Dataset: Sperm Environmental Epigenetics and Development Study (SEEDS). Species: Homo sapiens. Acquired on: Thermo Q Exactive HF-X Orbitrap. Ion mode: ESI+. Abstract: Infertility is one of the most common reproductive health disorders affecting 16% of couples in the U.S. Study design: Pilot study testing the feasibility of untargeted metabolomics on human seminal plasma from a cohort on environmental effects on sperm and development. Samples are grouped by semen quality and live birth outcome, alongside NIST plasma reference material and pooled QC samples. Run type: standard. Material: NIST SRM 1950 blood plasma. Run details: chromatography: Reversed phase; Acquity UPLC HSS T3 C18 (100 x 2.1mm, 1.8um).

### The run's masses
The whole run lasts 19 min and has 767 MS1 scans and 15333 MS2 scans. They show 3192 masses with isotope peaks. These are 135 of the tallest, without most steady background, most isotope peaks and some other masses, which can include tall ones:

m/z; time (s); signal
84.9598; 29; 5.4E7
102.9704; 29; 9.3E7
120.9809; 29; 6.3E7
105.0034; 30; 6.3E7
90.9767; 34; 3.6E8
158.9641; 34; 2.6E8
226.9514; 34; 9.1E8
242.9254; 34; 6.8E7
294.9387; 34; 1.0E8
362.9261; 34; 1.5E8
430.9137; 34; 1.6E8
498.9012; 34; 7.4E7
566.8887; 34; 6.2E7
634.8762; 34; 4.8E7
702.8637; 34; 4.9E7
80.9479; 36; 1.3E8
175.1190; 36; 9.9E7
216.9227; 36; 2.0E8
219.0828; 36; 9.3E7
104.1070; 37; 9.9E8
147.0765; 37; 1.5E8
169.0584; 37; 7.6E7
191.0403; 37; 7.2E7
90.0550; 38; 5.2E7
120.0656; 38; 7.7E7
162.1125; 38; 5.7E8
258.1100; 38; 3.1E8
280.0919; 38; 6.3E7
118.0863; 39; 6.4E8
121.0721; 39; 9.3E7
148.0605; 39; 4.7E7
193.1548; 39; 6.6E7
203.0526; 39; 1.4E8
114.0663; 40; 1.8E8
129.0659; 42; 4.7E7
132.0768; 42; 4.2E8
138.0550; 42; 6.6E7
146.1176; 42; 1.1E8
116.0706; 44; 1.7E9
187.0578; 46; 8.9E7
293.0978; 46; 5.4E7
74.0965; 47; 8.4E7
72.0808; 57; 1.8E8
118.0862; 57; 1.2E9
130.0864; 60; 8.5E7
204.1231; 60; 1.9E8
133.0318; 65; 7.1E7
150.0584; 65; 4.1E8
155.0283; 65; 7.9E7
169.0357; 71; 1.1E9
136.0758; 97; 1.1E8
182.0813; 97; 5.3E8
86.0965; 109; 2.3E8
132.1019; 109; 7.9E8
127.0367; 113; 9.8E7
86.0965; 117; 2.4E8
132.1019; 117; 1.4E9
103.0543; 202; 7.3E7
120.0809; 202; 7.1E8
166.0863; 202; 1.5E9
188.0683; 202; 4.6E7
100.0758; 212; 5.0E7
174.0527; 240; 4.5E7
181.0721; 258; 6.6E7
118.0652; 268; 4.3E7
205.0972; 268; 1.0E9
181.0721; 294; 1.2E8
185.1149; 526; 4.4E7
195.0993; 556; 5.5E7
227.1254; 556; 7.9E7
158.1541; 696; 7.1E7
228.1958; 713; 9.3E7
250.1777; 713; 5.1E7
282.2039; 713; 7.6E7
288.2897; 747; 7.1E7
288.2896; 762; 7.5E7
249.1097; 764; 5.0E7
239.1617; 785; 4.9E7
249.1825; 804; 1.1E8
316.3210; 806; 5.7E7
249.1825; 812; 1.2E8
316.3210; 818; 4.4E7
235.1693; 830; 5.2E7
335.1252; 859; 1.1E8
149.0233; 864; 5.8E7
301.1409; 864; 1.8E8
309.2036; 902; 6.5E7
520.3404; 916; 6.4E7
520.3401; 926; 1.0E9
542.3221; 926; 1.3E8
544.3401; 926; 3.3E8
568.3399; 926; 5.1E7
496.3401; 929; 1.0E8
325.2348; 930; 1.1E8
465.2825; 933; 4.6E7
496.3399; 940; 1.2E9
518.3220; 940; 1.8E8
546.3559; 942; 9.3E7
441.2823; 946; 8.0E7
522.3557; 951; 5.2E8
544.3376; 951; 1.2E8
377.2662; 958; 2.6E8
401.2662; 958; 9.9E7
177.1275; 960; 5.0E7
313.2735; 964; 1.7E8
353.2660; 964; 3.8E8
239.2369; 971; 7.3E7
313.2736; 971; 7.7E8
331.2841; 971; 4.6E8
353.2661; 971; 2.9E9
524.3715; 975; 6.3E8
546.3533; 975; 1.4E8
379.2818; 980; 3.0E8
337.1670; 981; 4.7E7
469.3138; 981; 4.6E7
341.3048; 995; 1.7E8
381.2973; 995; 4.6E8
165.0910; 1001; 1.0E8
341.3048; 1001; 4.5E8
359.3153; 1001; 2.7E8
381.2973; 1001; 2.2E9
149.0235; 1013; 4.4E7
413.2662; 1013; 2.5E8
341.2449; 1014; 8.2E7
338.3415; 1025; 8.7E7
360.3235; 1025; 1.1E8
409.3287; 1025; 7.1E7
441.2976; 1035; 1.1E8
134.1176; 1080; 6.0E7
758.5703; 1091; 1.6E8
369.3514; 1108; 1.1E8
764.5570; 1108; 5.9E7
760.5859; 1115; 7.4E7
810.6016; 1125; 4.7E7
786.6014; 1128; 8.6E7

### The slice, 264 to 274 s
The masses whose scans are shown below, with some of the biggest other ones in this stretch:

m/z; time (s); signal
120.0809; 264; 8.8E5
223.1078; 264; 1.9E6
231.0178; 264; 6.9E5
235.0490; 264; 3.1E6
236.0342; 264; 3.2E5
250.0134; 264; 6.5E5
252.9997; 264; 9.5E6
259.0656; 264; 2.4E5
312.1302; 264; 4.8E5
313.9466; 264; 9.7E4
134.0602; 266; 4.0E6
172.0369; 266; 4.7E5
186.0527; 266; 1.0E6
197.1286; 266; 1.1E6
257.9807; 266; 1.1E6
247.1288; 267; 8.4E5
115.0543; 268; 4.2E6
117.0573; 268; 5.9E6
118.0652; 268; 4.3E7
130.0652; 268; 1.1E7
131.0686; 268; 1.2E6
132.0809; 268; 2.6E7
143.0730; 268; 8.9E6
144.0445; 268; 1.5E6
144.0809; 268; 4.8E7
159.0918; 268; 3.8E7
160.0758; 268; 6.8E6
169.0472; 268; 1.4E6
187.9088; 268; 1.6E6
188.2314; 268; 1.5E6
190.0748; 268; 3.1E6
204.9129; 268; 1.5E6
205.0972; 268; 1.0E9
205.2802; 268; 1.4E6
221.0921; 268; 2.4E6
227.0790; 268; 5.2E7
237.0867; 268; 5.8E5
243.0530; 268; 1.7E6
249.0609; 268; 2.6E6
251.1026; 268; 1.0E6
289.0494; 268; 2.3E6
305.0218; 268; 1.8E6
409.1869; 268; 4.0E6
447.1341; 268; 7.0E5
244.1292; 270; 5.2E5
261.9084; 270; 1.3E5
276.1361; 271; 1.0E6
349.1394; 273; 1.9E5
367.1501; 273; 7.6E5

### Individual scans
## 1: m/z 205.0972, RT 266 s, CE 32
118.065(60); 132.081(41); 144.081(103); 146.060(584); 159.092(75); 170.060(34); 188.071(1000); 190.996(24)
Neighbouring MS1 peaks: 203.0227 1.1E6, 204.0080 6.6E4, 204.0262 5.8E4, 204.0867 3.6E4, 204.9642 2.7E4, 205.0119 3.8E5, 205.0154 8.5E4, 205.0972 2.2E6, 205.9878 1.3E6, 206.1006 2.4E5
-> C11H12N2O2, seen as [M+H]+. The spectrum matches Tryptophan, NC(Cc1c[nH]c2ccccc12)C(=O)O (MSI level 2). The isomer O=C(O)CNCc1c[nH]c2ccccc12 fits about as well. (Organoheterocyclic compounds / Indoles and derivatives).
Assigned peaks:
m/z 118.065 C8H8N+ (loss of C3H5NO2)
m/z 132.081 C9H10N+ (loss of C2H3NO2)
m/z 144.081 C10H10N+ (loss of CH3NO2)
m/z 146.060 C9H8NO+ (loss of C2H5NO)
m/z 159.092 C10H11N2+ (loss of CH2O2)
m/z 170.060 C11H8NO+ (loss of H2O + NH3)
m/z 188.071 C11H10NO2+ (loss of NH3)

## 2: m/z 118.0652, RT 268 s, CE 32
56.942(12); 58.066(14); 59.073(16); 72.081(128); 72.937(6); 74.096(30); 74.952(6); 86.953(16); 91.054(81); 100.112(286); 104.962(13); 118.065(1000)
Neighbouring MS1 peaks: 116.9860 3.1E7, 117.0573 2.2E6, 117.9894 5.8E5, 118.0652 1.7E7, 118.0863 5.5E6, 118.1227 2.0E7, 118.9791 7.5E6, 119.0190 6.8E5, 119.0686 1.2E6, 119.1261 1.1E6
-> The ion is C8H8N+. The spectrum may be mixed.

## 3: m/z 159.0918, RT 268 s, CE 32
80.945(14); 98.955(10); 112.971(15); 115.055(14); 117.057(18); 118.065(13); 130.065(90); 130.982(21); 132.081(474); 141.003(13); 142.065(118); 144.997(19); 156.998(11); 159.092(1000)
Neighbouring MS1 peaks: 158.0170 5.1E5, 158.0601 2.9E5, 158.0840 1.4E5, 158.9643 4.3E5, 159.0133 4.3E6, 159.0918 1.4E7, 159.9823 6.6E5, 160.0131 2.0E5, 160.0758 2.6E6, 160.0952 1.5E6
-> The ion is C10H11N2+. (p = 1.00).
Assigned peaks:
m/z 130.065 C9H8N+ (loss of CH3N)
m/z 132.081 C9H10N+ (loss of HCN)
m/z 142.065 C10H8N+ (loss of NH3)
m/z 159.092 precursor

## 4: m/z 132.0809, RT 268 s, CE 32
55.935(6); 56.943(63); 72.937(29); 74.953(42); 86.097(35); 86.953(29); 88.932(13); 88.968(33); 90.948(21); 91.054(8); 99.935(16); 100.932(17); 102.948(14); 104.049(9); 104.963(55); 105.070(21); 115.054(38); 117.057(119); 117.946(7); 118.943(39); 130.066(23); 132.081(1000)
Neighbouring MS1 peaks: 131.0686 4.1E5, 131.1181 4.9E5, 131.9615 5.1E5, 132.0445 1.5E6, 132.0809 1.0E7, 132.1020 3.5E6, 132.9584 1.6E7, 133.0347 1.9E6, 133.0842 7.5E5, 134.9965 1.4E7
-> Appears at about the same time as scan 3, which has this ion among its fragments, so it may be a piece formed before the scan. From this scan alone: The ion is C9H10N+.

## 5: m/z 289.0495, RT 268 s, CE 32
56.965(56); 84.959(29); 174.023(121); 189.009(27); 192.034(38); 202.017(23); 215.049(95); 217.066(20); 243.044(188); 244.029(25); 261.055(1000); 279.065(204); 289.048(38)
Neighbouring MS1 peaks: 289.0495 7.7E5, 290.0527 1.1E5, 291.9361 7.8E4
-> Neutral losses: CO to 261.055, CH2O2 to 243.044. Formula candidates: C10H13N2O6S+ 0.27. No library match.

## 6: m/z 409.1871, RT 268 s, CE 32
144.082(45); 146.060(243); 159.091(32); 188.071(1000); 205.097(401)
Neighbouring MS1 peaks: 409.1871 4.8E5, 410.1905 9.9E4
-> Elutes with scan 1, and the two masses fit one molecule, C11H12N2O2, as [M+H]+ there and [2M+H]+ here. That would make the ion C22H25N4O4+.
Assigned peaks:
m/z 146.060 C9H8NO+
m/z 188.071 C11H10NO2+
m/z 205.097 C11H13N2O2+

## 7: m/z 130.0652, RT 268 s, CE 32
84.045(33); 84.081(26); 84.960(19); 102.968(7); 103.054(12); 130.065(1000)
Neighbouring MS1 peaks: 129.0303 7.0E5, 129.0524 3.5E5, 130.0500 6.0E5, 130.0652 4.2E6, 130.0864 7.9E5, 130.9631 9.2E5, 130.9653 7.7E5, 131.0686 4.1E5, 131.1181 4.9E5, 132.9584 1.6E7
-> Elutes with scan 3, whose fragments include this mass, so it may be a piece broken off in the ion source. Going by this scan only: Best ion formula, uncertain: C9H8N+.

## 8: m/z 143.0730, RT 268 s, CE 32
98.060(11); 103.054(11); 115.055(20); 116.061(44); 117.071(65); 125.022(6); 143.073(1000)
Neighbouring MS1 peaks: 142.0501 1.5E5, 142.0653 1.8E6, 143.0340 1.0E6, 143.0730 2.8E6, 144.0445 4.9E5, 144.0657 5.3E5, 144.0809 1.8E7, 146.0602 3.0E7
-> Neutral losses: HCN to 116.061. Low-mass fragments fit 115.055 C9H7+, 103.054 C8H7+. No confident formula. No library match.

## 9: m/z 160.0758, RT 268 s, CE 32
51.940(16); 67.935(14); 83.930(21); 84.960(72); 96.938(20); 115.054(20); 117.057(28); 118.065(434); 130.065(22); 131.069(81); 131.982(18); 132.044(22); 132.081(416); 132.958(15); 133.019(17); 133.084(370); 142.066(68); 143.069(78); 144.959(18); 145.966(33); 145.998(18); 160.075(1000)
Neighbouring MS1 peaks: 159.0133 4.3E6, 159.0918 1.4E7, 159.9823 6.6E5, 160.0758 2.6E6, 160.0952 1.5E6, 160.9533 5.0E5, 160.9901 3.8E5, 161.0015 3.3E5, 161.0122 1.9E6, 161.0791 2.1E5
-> The ion is C10H10NO+. Another ion of the same compound would help confirm this. (p = 0.96).
Assigned peaks:
m/z 115.054 C9H7+ (loss of CH3NO)
m/z 118.065 C8H8N+ (loss of C2H2O)
m/z 130.065 C9H8N+ (loss of CH2O)
m/z 132.044 C8H6NO+ (loss of C2H4)
m/z 132.081 C9H10N+ (loss of CO)
m/z 142.066 C10H8N+ (loss of H2O)
m/z 160.075 precursor

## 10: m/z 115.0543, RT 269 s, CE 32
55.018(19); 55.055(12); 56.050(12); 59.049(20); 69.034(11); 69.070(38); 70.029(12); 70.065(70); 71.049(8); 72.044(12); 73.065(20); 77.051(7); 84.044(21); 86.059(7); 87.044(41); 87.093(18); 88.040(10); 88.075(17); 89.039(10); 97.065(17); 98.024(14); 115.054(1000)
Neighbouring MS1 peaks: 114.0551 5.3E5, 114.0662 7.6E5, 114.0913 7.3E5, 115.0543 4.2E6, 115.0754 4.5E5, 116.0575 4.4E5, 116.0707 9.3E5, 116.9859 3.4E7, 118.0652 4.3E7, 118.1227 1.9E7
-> Low-mass fragments fit 89.039 C7H5+. No confident formula. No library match.

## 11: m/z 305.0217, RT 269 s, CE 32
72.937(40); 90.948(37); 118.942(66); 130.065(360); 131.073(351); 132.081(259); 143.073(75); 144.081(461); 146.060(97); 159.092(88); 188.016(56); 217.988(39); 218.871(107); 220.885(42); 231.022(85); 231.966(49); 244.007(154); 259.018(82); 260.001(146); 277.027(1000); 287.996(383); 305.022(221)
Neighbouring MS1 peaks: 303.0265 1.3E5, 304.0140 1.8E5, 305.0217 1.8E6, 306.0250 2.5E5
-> Neutral losses: NH3 to 287.996, CO to 277.027, CH3NO to 260.001. Low-mass fragments fit 130.065 C9H8N+. No confident formula. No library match.

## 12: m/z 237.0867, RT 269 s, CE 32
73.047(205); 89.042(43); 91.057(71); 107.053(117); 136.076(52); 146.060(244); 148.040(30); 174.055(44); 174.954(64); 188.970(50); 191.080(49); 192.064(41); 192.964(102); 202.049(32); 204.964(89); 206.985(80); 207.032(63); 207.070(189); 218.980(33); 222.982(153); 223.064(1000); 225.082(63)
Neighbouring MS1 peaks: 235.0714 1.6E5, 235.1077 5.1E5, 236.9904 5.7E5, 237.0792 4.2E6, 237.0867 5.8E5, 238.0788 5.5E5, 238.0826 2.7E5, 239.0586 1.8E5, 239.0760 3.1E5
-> Likely siloxane background ion. (p = 0.95) The spectrum may be mixed.

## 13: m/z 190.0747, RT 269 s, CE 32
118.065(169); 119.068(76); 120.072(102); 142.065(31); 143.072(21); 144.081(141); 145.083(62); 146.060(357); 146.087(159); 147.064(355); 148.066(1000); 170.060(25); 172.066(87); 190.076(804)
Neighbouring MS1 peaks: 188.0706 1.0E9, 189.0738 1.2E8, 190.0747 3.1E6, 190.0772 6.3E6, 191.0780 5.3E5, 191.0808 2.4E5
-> Low-mass fragments fit 144.081 C10H10N+, 118.065 C8H8N+. No confident formula. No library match.

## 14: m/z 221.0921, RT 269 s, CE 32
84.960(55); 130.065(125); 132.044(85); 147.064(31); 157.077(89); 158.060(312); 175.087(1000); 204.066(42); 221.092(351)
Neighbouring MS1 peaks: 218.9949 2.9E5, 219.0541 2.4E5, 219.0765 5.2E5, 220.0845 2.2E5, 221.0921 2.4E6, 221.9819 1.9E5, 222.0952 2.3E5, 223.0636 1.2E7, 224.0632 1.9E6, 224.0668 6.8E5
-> Likely formula C11H12N2O3 ([M+H]+, ion C11H13N2O3+). (p = 0.96). Class: Indoles and derivatives.
Assigned peaks:
m/z 130.065 C9H8N+ (loss of C2H5NO3)
m/z 132.044 C8H6NO+ (loss of C3H7NO2)
m/z 157.077 C10H9N2+ (loss of CH2O2 + H2O)
m/z 158.060 C10H8NO+ (loss of CH5NO2)
m/z 175.087 C10H11N2O+ (loss of CH2O2)
m/z 204.066 C11H10NO3+ (loss of NH3)
m/z 221.092 precursor
Structure candidates for C11H12N2O3 [M+H]+, most likely first:
38% Oxindolylalanine, NC(CC1C(=O)Nc2ccccc21)C(=O)O
4% O=C(O)C1CC2c3ccccc3NOC2N1
4% 2-(3-amino-2-oxo-3,4-dihydro-1H-quinolin-4-yl)acetic acid, NC1C(=O)Nc2ccccc2C1CC(=O)O
3% O=C(O)C1CC2(O)c3ccccc3NC2N1
51% not listed

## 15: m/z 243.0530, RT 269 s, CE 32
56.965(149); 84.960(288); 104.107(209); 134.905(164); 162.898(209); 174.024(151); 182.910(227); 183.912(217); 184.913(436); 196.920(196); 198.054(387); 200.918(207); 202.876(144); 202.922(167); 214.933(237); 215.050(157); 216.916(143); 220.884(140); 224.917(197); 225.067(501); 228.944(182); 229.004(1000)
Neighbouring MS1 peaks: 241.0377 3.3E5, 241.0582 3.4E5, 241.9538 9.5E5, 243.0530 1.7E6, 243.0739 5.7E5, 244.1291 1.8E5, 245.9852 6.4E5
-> Appears at about the same time as scan 1, and the two masses fit one molecule, C11H12N2O2, as [M+H]+ there and [M+K]+ here. The ion is then C11H12KN2O2+.

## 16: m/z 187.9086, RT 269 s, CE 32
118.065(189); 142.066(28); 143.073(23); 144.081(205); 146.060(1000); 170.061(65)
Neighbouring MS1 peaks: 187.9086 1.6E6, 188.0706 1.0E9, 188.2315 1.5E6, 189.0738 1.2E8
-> No confident formula. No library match. The spectrum may be mixed.

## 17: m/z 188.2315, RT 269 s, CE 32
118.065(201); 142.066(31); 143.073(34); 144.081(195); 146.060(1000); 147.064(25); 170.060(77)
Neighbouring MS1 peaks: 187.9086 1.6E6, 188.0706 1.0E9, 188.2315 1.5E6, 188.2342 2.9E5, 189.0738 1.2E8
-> No confident formula. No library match. The spectrum may be mixed.

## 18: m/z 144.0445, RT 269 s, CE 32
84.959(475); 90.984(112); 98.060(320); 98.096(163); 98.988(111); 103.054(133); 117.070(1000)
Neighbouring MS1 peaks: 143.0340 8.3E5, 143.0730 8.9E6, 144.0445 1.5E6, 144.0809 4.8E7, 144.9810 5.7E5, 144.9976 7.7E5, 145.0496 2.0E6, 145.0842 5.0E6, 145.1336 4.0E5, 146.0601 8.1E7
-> No confident formula. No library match. The spectrum may be mixed.

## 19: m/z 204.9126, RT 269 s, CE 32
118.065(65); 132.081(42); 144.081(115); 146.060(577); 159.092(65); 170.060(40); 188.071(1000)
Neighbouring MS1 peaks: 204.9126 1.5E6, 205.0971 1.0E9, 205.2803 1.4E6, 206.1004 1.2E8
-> No confident formula. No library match. The spectrum may be mixed.

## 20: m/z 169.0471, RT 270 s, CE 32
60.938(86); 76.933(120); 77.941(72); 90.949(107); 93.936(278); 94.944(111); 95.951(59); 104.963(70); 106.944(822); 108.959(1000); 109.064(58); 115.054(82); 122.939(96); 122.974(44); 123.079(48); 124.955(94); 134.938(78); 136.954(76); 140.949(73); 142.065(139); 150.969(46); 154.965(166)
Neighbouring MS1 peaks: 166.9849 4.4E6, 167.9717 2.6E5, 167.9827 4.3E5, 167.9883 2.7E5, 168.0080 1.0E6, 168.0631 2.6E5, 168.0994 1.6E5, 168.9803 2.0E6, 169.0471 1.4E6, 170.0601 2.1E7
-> Likely inorganic or metal-containing ion. (p = 0.80) The spectrum may be mixed.

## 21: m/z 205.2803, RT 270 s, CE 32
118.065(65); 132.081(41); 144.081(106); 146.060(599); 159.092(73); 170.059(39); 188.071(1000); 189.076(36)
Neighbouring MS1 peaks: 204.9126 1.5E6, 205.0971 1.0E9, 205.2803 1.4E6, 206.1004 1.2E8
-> No confident formula. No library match. The spectrum may be mixed.

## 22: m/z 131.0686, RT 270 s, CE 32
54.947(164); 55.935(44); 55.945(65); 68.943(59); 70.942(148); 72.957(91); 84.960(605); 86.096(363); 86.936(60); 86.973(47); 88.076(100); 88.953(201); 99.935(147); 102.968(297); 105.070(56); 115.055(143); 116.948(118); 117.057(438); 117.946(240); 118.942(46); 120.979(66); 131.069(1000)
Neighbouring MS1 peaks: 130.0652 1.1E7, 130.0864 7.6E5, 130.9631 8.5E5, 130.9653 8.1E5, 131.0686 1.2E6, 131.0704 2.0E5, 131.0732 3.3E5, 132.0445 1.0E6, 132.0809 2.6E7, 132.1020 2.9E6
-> No confident formula. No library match. The spectrum may be mixed.

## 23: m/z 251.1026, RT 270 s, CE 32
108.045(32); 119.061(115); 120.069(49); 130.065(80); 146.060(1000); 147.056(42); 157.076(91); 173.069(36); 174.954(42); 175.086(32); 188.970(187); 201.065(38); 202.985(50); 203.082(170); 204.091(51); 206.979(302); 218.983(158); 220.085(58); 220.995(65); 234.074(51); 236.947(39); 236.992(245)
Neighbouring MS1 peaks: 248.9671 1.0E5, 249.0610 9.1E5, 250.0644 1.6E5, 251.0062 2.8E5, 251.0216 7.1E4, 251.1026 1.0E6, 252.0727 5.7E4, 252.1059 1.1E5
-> Best ion formula, uncertain: C12H15N2O4+. (p = 0.68).
Assigned peaks:
m/z 119.061 C7H7N2+
m/z 130.065 C9H8N+
m/z 146.060 C9H8NO+
m/z 147.056 C8H7N2O+
m/z 157.076 C10H9N2+ (loss of C2H6O4)
m/z 203.082 C11H11N2O2+ (loss of CH4O2)

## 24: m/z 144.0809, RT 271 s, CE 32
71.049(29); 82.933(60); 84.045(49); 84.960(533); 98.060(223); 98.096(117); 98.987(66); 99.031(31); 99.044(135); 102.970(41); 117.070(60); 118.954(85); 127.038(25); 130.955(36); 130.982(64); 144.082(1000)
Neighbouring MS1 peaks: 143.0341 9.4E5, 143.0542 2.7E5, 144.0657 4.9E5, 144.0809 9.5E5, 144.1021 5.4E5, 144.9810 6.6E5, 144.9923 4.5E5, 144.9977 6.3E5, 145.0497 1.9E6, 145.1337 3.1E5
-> Comes out with scan 1, whose fragments include this mass, so it may be a piece formed before the scan. Without that clue: The ion is C10H10N+. This scan alone may not settle the call. The spectrum may be mixed.

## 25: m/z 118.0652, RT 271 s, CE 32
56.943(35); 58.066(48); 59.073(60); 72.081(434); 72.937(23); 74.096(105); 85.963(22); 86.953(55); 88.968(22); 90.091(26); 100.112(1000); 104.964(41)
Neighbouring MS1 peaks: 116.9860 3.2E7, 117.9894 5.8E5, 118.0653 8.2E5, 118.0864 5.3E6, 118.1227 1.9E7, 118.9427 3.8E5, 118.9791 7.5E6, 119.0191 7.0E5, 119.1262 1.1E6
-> The ion is C8H8N+. The spectrum may be mixed.

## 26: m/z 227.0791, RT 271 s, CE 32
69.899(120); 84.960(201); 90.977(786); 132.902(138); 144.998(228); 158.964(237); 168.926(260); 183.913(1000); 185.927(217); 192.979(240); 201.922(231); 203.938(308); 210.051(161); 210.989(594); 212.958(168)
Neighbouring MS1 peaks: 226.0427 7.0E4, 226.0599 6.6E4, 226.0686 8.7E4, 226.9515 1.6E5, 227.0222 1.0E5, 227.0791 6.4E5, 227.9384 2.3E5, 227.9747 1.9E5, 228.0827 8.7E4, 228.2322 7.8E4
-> Appears at about the same time as scan 1, and together they fit one molecule, C11H12N2O2, as [M+H]+ there and [M+Na]+ here. The ion is then C11H12N2NaO2+.

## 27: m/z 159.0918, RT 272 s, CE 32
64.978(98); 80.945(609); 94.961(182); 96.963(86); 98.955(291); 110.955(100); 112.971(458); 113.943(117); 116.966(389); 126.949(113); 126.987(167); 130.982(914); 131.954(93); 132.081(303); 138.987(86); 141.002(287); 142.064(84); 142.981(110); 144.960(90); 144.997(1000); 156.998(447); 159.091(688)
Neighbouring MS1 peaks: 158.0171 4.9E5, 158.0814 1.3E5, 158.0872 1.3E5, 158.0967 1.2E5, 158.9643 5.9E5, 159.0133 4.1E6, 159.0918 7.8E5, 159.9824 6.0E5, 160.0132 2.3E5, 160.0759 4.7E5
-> The ion is C10H11N2+. This scan alone may not settle the call. The spectrum may be mixed.

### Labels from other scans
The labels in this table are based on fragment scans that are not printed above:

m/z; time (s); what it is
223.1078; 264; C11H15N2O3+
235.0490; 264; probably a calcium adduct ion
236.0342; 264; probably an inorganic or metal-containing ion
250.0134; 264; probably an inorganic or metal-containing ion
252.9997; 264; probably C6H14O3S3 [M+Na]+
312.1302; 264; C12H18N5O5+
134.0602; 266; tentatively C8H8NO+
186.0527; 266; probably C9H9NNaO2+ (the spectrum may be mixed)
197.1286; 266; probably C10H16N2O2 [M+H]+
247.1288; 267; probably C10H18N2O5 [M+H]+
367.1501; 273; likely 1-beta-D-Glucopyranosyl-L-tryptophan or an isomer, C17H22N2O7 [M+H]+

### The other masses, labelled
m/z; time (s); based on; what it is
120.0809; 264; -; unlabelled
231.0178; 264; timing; probably [M+H]+ of the molecule that gives 252.9997 (C6H14O3S3)
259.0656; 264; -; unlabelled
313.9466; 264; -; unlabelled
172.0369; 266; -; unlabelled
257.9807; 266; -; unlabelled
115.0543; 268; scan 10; unlabelled
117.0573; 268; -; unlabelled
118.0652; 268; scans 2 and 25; probably C8H8N+ (the spectrum may be mixed)
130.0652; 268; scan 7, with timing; C9H8N+, probably an in-source fragment of the molecule that gives 159.0918 (C10H11N2+)
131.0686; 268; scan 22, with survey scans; probably an isotope peak of 130.0652
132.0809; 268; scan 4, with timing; C9H10N+, probably an in-source fragment of the molecule that gives 159.0918 (C10H11N2+)
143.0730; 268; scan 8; unlabelled
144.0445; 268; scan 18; unlabelled
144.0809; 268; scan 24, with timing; C10H10N+, probably an in-source fragment of the molecule that gives 205.0972 (putatively Tryptophan or an isomer)
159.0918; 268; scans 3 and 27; C10H11N2+
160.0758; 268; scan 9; probably C10H10NO+
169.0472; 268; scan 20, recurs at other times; probably an inorganic or metal-containing ion (perhaps background, or a peak's tail)
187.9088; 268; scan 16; unlabelled
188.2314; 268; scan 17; unlabelled
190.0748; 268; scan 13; unlabelled
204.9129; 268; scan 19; unlabelled
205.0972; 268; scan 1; putatively Tryptophan or an isomer, C11H12N2O2 [M+H]+
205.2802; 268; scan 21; unlabelled
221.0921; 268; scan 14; probably C11H12N2O3 [M+H]+
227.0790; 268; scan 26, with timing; probably [M+Na]+ of the molecule that gives 205.0972 (putatively Tryptophan or an isomer)
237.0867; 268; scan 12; probably a siloxane background ion
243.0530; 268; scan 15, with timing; probably [M+K]+ of the molecule that gives 205.0972 (putatively Tryptophan or an isomer)
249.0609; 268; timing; probably [M+2Na-H]+ of the molecule that gives 205.0972 (putatively Tryptophan or an isomer)
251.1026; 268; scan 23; tentatively C12H15N2O4+
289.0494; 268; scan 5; unlabelled
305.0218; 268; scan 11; unlabelled
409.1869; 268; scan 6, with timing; probably [2M+H]+ of the molecule that gives 205.0972 (putatively Tryptophan or an isomer)
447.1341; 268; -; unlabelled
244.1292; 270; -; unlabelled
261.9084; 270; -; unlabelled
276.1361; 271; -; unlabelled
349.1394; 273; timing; probably [M+H-H2O]+ of the molecule that gives 367.1501 (likely 1-beta-D-Glucopyranosyl-L-tryptophan or an isomer)

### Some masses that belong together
- At 264 s, 2 masses probably come from one molecule, C6H14O3S3: 252.9997 [M+Na]+ and 231.0178 [M+H]+.
- At 268 s, 6 masses probably come from one molecule, putatively Tryptophan or an isomer (C11H12N2O2): 205.0972 [M+H]+, 227.0790 [M+Na]+, 243.0530 [M+K]+, 249.0609 [M+2Na-H]+, 409.1869 [2M+H]+ and 144.0809 fragment.
- At 273 s, 2 masses probably come from one molecule, likely 1-beta-D-Glucopyranosyl-L-tryptophan or an isomer (C17H22N2O7): 367.1501 [M+H]+ and 349.1394 [M+H-H2O]+.